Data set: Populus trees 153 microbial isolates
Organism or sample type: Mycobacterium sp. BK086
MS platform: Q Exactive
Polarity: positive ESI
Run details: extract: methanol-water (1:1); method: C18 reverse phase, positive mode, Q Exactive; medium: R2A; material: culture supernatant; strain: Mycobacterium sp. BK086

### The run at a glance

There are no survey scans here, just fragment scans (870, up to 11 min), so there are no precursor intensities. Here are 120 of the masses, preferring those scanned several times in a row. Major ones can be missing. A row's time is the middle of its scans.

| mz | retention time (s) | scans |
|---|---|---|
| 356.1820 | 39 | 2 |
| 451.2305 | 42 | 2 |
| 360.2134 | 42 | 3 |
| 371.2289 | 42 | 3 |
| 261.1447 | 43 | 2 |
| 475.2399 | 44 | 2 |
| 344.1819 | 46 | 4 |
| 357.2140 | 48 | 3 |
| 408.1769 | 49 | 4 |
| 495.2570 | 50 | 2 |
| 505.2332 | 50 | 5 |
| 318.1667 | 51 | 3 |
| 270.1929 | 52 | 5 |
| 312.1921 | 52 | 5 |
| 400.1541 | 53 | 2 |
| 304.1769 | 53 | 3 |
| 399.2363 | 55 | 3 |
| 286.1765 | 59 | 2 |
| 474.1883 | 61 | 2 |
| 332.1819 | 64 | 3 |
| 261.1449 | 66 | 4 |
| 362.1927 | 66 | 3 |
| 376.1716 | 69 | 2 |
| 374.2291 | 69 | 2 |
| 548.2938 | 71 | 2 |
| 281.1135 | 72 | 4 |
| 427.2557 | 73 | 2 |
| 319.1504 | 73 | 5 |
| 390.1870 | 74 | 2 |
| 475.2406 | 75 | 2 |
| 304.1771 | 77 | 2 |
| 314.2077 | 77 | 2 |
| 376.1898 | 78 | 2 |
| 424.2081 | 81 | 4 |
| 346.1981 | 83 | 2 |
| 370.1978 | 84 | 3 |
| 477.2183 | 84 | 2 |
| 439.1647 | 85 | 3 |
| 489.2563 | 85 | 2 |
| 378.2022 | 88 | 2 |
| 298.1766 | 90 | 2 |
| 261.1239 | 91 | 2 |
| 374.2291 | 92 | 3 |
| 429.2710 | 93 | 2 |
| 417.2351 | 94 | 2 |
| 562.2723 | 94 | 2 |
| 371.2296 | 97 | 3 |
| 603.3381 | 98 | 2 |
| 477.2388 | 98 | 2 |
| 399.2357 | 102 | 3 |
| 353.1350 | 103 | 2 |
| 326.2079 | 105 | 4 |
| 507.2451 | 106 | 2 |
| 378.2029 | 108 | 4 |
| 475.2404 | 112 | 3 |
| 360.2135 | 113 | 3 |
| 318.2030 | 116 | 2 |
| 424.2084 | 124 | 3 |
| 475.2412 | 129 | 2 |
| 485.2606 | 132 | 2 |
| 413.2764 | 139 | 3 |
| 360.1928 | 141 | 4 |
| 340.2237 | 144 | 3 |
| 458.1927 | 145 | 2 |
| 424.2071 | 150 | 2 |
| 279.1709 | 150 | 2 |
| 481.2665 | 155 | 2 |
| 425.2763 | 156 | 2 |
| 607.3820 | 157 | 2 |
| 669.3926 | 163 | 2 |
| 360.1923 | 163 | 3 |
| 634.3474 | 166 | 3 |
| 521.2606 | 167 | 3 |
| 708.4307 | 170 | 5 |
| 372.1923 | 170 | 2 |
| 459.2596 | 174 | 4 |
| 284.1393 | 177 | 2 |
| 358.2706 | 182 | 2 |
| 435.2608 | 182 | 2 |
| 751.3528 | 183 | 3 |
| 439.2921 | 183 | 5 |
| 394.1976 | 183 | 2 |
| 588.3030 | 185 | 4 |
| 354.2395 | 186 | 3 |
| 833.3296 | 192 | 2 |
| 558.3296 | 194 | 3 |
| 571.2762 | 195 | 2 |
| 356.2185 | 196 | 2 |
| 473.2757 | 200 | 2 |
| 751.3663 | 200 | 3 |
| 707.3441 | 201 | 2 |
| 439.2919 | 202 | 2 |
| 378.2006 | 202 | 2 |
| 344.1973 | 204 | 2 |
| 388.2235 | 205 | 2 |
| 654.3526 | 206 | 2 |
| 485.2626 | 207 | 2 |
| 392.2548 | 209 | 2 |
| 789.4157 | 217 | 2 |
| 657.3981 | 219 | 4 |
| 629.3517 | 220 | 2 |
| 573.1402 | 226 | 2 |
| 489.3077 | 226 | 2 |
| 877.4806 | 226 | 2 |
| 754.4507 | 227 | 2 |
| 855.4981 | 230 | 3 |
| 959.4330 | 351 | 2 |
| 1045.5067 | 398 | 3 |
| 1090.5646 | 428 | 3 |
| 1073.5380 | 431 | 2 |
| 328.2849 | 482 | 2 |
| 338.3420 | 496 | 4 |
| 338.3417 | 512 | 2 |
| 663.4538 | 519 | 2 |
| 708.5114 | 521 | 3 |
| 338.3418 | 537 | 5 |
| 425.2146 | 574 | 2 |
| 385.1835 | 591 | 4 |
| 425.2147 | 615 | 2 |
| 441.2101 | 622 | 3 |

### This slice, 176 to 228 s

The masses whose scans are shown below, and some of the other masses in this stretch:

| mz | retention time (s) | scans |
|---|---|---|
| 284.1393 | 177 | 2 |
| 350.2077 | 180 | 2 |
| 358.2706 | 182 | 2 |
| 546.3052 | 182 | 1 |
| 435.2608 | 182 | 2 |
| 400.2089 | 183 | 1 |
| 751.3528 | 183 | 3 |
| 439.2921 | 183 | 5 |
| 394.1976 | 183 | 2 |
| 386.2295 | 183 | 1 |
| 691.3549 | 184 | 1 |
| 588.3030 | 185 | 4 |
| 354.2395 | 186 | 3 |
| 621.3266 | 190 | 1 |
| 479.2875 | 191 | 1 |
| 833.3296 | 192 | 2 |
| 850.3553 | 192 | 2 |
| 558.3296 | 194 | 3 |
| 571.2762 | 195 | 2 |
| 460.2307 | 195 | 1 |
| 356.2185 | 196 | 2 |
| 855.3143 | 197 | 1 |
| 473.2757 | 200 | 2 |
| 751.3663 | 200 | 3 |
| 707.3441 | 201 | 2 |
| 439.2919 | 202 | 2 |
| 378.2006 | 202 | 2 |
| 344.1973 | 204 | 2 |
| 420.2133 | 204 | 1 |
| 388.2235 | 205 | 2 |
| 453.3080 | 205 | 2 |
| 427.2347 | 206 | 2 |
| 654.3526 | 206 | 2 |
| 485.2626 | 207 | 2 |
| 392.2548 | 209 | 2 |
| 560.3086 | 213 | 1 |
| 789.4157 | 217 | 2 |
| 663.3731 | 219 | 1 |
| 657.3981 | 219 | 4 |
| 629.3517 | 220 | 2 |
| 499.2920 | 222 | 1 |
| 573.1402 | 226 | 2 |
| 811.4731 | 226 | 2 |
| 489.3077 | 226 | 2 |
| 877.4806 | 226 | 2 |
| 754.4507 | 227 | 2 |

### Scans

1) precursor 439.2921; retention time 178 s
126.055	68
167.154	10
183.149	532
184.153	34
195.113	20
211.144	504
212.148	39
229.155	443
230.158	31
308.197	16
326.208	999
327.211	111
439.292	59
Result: Likely formula C22H38N4O5 ([M+H]+, ion C22H39N4O5+). Estimated probability 1.00. Class: Polypeptides.
Structure candidates for C22H38N4O5 [M+H]+, most likely first:
CC(C)CC(N)C(=O)N1CCCC1C(=O)N1CCCC1C(=O)NC(CC(C)C)C(=O)O (0.09)
CCC(C)C(N)C(=O)N1CCCC1C(=O)N1CCCC1C(=O)NC(CC(C)C)C(=O)O (in silico) (0.07)
CCC(C)C(NC(=O)C1CCCN1C(=O)C1CCCN1C(=O)C(N)CC(C)C)C(=O)O (in silico) (0.04)
CCC(C)C(N)C(=O)N1CCCC1C(=O)N1CCCC1C(=O)NC(C(=O)O)C(C)CC (in silico) (0.04)
something else (0.76)
Assigned peaks:
439.292: C22H39N4O5+ (precursor)
326.208: C16H28N3O4+
229.155: C11H21N2O3+
211.144: C11H19N2O2+
183.149: C10H19N2O+
126.055: C6H8NO2+

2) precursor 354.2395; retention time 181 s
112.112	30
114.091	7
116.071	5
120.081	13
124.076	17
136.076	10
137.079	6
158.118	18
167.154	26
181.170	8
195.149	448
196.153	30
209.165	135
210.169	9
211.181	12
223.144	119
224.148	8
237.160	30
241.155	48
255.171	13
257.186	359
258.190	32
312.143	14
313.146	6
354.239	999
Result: Likely formula C18H31N3O4 ([M+H]+, ion C18H32N3O4+). Estimated probability 0.97. Class: Carboxylic acids and derivatives.
Assigned peaks:
354.239: C18H32N3O4+ (precursor)
257.186: C13H25N2O3+ (C5H7NO lost)
241.155: C12H21N2O3+
237.160: C13H21N2O2+
223.144: C12H19N2O2+
209.165: C12H21N2O+
195.149: C11H19N2O+
167.154: C10H19N2+
158.118: C8H16NO2+
112.112: C7H14N+

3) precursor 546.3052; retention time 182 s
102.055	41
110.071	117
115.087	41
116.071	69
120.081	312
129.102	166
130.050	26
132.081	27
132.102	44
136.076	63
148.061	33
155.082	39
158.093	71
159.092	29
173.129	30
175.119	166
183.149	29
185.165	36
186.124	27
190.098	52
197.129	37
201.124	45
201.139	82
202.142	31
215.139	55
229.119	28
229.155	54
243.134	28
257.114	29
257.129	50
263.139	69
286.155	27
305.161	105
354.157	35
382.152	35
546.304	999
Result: Ion formula probably C28H45NNaO8+. The call may need more than this one scan.

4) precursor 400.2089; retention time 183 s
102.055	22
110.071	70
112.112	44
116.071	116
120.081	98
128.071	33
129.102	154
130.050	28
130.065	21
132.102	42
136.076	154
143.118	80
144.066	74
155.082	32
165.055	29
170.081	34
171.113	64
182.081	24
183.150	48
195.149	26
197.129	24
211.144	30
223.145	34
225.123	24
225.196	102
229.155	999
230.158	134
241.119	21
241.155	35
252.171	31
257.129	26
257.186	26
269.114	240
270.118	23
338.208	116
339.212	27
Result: Likely formula C18H29N3O7 ([M+H]+, ion C18H30N3O7+). This scan alone may not settle the call. Estimated probability 0.70.
Assigned peaks:
338.208: C17H28N3O4+ (CH2O3 lost)
269.114: C12H17N2O5+
229.155: C11H21N2O3+
225.196: C13H25N2O+
183.150: C10H19N2O+
171.113: C8H15N2O2+
144.066: C6H10NO3+
143.118: C7H15N2O+
136.076: C8H10NO+
132.102: C6H14NO2+
116.071: C5H10NO2+
112.112: C7H14N+
110.071: C5H8N3+

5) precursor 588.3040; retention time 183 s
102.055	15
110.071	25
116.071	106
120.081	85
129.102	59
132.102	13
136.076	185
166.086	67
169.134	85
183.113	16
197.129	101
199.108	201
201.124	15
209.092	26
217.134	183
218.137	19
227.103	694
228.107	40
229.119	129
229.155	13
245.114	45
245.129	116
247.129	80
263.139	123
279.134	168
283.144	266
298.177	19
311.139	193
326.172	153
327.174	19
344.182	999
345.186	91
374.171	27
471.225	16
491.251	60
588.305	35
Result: Likely formula C29H41N5O8 ([M+H]+, ion C29H42N5O8+). Estimated probability 0.97. Class: Polypeptides.
Assigned peaks:
588.305: C29H42N5O8+ (precursor)
491.251: C24H35N4O7+ (C5H7NO lost)
344.182: C15H26N3O6+
326.172: C15H24N3O5+
311.139: C18H19N2O3+
283.144: C17H19N2O2+
279.134: C14H19N2O4+
263.139: C14H19N2O3+
247.129: C10H19N2O5+
245.129: C14H17N2O2+
245.114: C10H17N2O5+
229.119: C10H17N2O4+
227.103: C10H15N2O4+
217.134: C13H17N2O+
199.108: C9H15N2O3+
197.129: C10H17N2O2+
169.134: C9H17N2O+
166.086: C9H12NO2+
136.076: C8H10NO+
116.071: C5H10NO2+

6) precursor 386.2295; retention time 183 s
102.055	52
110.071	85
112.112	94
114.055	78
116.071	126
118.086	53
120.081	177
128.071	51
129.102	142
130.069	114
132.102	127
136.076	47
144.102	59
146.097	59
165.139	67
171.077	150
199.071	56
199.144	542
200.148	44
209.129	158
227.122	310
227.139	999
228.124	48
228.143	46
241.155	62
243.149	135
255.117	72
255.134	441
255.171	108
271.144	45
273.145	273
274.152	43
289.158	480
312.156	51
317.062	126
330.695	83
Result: Likely formula C18H31N3O6 ([M+H]+, ion C18H32N3O6+). Estimated probability 0.73.
Assigned peaks:
312.156: C14H22N3O5+ (C4H10O lost)
273.145: C12H21N2O5+
271.144: C16H19N2O2+
255.171: C13H23N2O3+
255.134: C12H19N2O4+
243.149: C15H19N2O+
241.155: C12H21N2O3+
227.139: C11H19N2O3+
209.129: C11H17N2O2+
199.144: C10H19N2O2+
199.071: C8H11N2O4+
171.077: C7H11N2O3+
165.139: C10H17N2+
146.097: C10H12N+
144.102: C7H14NO2+
136.076: C8H10NO+
132.102: C6H14NO2+
128.071: C6H10NO2+
118.086: C5H12NO2+
116.071: C5H10NO2+
114.055: C5H8NO2+
112.112: C7H14N+
110.071: C5H8N3+
102.055: C4H8NO2+

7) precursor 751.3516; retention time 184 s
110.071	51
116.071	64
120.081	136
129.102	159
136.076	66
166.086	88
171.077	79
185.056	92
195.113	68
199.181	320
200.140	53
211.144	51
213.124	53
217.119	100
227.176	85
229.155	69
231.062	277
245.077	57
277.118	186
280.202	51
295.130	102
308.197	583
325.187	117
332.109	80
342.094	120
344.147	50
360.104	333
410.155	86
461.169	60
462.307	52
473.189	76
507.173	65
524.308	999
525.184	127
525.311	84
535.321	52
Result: Likely formula C34H50N6O13 ([M+H]+, ion C34H51N6O13+). This scan alone may not settle the call. Estimated probability 0.84.
Assigned peaks:
525.184: C22H29N4O11+
507.173: C22H27N4O10+
473.189: C19H29N4O10+
360.104: C13H18N3O9+
342.094: C13H16N3O8+
332.109: C12H18N3O8+
325.187: C15H25N4O4+
308.197: C16H26N3O3+
280.202: C15H26N3O2+
277.118: C14H17N2O4+
245.077: C9H13N2O6+
231.062: C8H11N2O6+
229.155: C11H21N2O3+
227.176: C12H23N2O2+
217.119: C9H17N2O4+
213.124: C10H17N2O3+
211.144: C11H19N2O2+
200.140: C9H18N3O2+
199.181: C11H23N2O+
195.113: C10H15N2O2+
185.056: C7H9N2O4+
171.077: C7H11N2O3+
166.086: C9H12NO2+
136.076: C8H10NO+
116.071: C5H10NO2+
110.071: C5H8N3+

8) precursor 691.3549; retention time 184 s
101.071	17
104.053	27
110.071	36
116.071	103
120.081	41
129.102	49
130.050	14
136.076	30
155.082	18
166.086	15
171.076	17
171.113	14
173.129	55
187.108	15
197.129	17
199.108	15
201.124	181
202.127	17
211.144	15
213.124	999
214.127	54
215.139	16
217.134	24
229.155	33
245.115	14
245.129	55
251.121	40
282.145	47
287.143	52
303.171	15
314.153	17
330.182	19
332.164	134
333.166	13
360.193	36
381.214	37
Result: By mass alone: 173.129 C8H17N2O2+, 116.071 C5H10NO2+.

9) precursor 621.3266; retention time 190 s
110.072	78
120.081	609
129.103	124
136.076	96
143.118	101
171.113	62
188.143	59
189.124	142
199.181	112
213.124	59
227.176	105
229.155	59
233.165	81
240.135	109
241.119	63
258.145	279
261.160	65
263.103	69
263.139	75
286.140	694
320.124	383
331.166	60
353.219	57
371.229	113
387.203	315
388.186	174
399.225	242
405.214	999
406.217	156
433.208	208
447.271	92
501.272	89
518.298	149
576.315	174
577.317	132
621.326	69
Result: Likely formula C29H44N6O9 ([M+H]+, ion C29H45N6O9+). Estimated probability 0.90.
Assigned peaks:
621.326: C29H45N6O9+ (precursor)
518.298: C26H40N5O6+
501.272: C26H37N4O6+
433.208: C21H29N4O6+
399.225: C18H31N4O6+
388.186: C20H26N3O5+
387.203: C20H27N4O4+
371.229: C17H31N4O5+
353.219: C17H29N4O4+
320.124: C15H18N3O5+
286.140: C12H20N3O5+
263.139: C14H19N2O3+
263.103: C13H15N2O4+
261.160: C15H21N2O2+
258.145: C11H20N3O4+
241.119: C11H17N2O4+
240.135: C11H18N3O3+
233.165: C14H21N2O+
229.155: C11H21N2O3+
227.176: C12H23N2O2+
213.124: C10H17N2O3+
199.181: C11H23N2O+
189.124: C8H17N2O3+
188.143: C13H18N+
171.113: C8H15N2O2+
143.118: C7H15N2O+
136.076: C8H10NO+
110.072: C5H8N3+

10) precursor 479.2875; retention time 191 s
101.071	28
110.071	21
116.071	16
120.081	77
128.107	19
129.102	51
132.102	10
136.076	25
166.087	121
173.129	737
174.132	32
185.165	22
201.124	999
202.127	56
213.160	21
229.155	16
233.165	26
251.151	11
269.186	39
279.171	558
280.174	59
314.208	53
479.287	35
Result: The ion is C24H39N4O6+. Estimated probability 0.96. Class: Polypeptides. Possibly formed in the source.
Assigned peaks:
479.287: C24H39N4O6+ (precursor)
314.208: C15H28N3O4+
279.171: C15H23N2O3+
201.124: C9H17N2O3+
173.129: C8H17N2O2+
166.087: C9H12NO2+

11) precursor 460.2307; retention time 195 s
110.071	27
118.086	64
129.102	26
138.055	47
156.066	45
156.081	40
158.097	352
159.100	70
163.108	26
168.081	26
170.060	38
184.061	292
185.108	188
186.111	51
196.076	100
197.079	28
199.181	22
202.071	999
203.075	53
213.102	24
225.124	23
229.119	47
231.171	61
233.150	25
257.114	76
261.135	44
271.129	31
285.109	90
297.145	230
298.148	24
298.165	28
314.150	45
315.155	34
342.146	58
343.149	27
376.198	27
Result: Likely formula C20H33N3O9 ([M+H]+, ion C20H34N3O9+). Estimated probability 0.96. Class: Carboxylic acids and derivatives.
Assigned peaks:
342.146: C18H20N3O4+
314.150: C17H20N3O3+
297.145: C14H21N2O5+
285.109: C12H17N2O6+
257.114: C11H17N2O5+
231.171: C11H23N2O3+
229.119: C10H17N2O4+
202.071: C8H12NO5+
196.076: C13H10NO+
185.108: C12H13N2+
184.061: C8H10NO4+
158.097: C11H12N+
156.066: C7H10NO3+
138.055: C7H8NO2+
118.086: C5H12NO2+

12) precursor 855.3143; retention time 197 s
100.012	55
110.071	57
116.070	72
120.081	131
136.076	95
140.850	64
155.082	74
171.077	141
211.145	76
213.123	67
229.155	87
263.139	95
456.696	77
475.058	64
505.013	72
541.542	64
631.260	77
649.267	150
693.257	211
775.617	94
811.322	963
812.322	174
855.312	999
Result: By mass alone: 171.077 C7H11N2O3+, 155.082 C7H11N2O2+, 136.076 C8H10NO+, 116.070 C5H10NO2+, 110.071 C5H8N3+.

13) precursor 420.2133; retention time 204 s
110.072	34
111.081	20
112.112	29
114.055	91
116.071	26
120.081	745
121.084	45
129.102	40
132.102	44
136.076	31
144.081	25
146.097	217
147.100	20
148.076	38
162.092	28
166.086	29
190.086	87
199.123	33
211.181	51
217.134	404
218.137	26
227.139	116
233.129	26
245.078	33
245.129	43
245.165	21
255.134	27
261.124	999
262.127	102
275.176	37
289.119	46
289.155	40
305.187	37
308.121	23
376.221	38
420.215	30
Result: Likely formula C21H29N3O6 ([M+H]+, ion C21H30N3O6+). Estimated probability 0.87.
Assigned peaks:
420.215: C21H30N3O6+ (precursor)
289.119: C15H17N2O4+
261.124: C14H17N2O3+
245.129: C14H17N2O2+
227.139: C11H19N2O3+
217.134: C13H17N2O+
211.181: C12H23N2O+
190.086: C11H12NO2+
146.097: C10H12N+
132.102: C6H14NO2+
114.055: C5H8NO2+

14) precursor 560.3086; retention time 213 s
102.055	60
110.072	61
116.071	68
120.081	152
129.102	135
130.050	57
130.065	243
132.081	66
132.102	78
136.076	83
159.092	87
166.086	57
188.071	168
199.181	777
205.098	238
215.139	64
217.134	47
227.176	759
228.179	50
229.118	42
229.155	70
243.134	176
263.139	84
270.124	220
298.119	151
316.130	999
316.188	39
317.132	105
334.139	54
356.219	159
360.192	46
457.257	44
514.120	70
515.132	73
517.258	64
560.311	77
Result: Likely formula C28H41N5O7 ([M+H]+, ion C28H42N5O7+). Estimated probability 0.99.
Assigned peaks:
560.311: C28H42N5O7+ (precursor)
360.192: C19H26N3O4+
356.219: C17H30N3O5+
334.139: C16H20N3O5+
316.130: C16H18N3O4+
298.119: C16H16N3O3+
270.124: C15H16N3O2+
263.139: C14H19N2O3+
243.134: C11H19N2O4+
229.155: C11H21N2O3+
229.118: C10H17N2O4+
227.176: C12H23N2O2+
217.134: C13H17N2O+
215.139: C10H19N2O3+
205.098: C11H13N2O2+
199.181: C11H23N2O+
188.071: C11H10NO2+
166.086: C9H12NO2+
159.092: C10H11N2+
136.076: C8H10NO+
132.102: C6H14NO2+
132.081: C9H10N+
130.065: C9H8N+
130.050: C5H8NO3+
116.071: C5H10NO2+
110.072: C5H8N3+
102.055: C4H8NO2+

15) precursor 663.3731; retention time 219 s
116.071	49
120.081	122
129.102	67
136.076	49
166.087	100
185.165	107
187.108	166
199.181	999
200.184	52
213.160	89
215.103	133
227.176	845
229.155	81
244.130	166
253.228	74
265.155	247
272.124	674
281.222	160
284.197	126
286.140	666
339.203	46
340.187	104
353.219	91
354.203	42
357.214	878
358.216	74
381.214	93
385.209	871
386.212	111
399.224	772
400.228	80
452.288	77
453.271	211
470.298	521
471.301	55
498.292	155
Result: Likely formula C32H50N6O9 ([M+H]+, ion C32H51N6O9+). Estimated probability 0.97.
Assigned peaks:
498.292: C23H40N5O7+
470.298: C22H40N5O6+
453.271: C22H37N4O6+
399.224: C18H31N4O6+
385.209: C17H29N4O6+
381.214: C18H29N4O5+
357.214: C16H29N4O5+
354.203: C17H28N3O5+
353.219: C17H29N4O4+
340.187: C16H26N3O5+
339.203: C16H27N4O4+
286.140: C12H20N3O5+
284.197: C14H26N3O3+
281.222: C16H29N2O2+
272.124: C11H18N3O5+
265.155: C14H21N2O3+
253.228: C15H29N2O+
244.130: C10H18N3O4+
229.155: C11H21N2O3+
227.176: C12H23N2O2+
215.103: C9H15N2O4+
213.160: C11H21N2O2+
199.181: C11H23N2O+
187.108: C8H15N2O3+
185.165: C10H21N2O+
166.087: C9H12NO2+
136.076: C8H10NO+
116.071: C5H10NO2+

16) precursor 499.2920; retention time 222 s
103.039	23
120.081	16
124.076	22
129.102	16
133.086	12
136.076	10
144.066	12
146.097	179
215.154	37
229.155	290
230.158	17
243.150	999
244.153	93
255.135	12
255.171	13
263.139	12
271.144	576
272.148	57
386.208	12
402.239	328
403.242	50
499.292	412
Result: Likely formula C27H38N4O5 ([M+H]+, ion C27H39N4O5+). Estimated probability 0.84.
Assigned peaks:
499.292: C27H39N4O5+ (precursor)
402.239: C22H32N3O4+ (C5H7NO lost)
271.144: C16H19N2O2+
243.150: C15H19N2O+
229.155: C11H21N2O3+
146.097: C10H12N+

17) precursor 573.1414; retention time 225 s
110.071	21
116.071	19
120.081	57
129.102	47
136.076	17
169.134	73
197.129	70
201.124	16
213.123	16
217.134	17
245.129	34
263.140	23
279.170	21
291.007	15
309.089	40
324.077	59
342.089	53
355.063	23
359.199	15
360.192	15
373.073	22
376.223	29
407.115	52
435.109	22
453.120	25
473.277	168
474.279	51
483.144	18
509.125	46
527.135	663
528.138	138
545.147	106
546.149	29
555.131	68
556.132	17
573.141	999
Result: Mass differences fit H2O to 555.131, CO to 545.147, CH2O2 to 527.135. By mass alone: 169.134 C9H17N2O+.

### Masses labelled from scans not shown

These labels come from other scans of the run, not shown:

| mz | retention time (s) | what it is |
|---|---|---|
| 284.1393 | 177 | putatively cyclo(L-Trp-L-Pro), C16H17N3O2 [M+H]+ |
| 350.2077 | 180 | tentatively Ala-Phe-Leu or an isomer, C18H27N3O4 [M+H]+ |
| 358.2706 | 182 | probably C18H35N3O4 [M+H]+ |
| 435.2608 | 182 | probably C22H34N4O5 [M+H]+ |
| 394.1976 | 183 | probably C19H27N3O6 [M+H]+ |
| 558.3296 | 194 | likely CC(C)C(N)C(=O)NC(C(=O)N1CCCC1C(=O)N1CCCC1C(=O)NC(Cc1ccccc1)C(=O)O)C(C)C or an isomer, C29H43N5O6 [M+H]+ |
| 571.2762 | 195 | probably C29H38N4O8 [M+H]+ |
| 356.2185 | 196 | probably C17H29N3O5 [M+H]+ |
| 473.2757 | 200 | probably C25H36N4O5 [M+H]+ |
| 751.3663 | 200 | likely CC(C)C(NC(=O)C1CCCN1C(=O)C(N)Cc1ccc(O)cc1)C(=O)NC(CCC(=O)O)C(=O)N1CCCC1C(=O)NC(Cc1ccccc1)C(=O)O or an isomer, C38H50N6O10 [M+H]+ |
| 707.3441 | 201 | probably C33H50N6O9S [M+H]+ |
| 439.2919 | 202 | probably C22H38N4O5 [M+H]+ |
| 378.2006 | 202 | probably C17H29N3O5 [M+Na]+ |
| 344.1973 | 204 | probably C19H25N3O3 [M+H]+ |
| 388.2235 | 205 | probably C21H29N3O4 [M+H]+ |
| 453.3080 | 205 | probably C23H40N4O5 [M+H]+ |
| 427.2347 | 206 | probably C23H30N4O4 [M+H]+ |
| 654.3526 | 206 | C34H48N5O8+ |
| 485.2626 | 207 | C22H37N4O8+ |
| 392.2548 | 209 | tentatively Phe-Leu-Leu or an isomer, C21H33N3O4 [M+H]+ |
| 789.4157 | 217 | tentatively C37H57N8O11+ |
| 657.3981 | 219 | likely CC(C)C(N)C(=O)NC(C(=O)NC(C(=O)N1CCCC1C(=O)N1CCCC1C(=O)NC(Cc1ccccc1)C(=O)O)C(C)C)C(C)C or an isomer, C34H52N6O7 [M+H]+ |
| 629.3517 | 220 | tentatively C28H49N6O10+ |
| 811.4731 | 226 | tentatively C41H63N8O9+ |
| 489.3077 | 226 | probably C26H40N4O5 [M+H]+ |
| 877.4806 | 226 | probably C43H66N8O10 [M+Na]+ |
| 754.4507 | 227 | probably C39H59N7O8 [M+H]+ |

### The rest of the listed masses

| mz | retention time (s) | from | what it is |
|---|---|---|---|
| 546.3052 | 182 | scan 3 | tentatively C28H45NNaO8+ |
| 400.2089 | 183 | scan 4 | probably C18H29N3O7 [M+H]+ |
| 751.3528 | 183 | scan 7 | probably C34H50N6O13 [M+H]+ |
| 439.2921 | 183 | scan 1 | probably C22H38N4O5 [M+H]+ |
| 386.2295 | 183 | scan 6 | probably C18H31N3O6 [M+H]+ |
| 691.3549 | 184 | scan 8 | no label |
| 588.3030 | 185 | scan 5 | probably C29H41N5O8 [M+H]+ |
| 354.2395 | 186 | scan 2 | probably C18H31N3O4 [M+H]+ |
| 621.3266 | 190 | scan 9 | probably C29H44N6O9 [M+H]+ |
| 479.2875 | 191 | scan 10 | C24H39N4O6+ |
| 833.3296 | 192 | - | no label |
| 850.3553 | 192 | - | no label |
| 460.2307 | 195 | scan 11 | probably C20H33N3O9 [M+H]+ |
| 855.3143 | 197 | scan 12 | no label |
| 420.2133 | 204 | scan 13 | probably C21H29N3O6 [M+H]+ |
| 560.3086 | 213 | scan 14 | probably C28H41N5O7 [M+H]+ |
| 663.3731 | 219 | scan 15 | probably C32H50N6O9 [M+H]+ |
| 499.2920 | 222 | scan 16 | probably C27H38N4O5 [M+H]+ |
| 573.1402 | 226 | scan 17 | no label |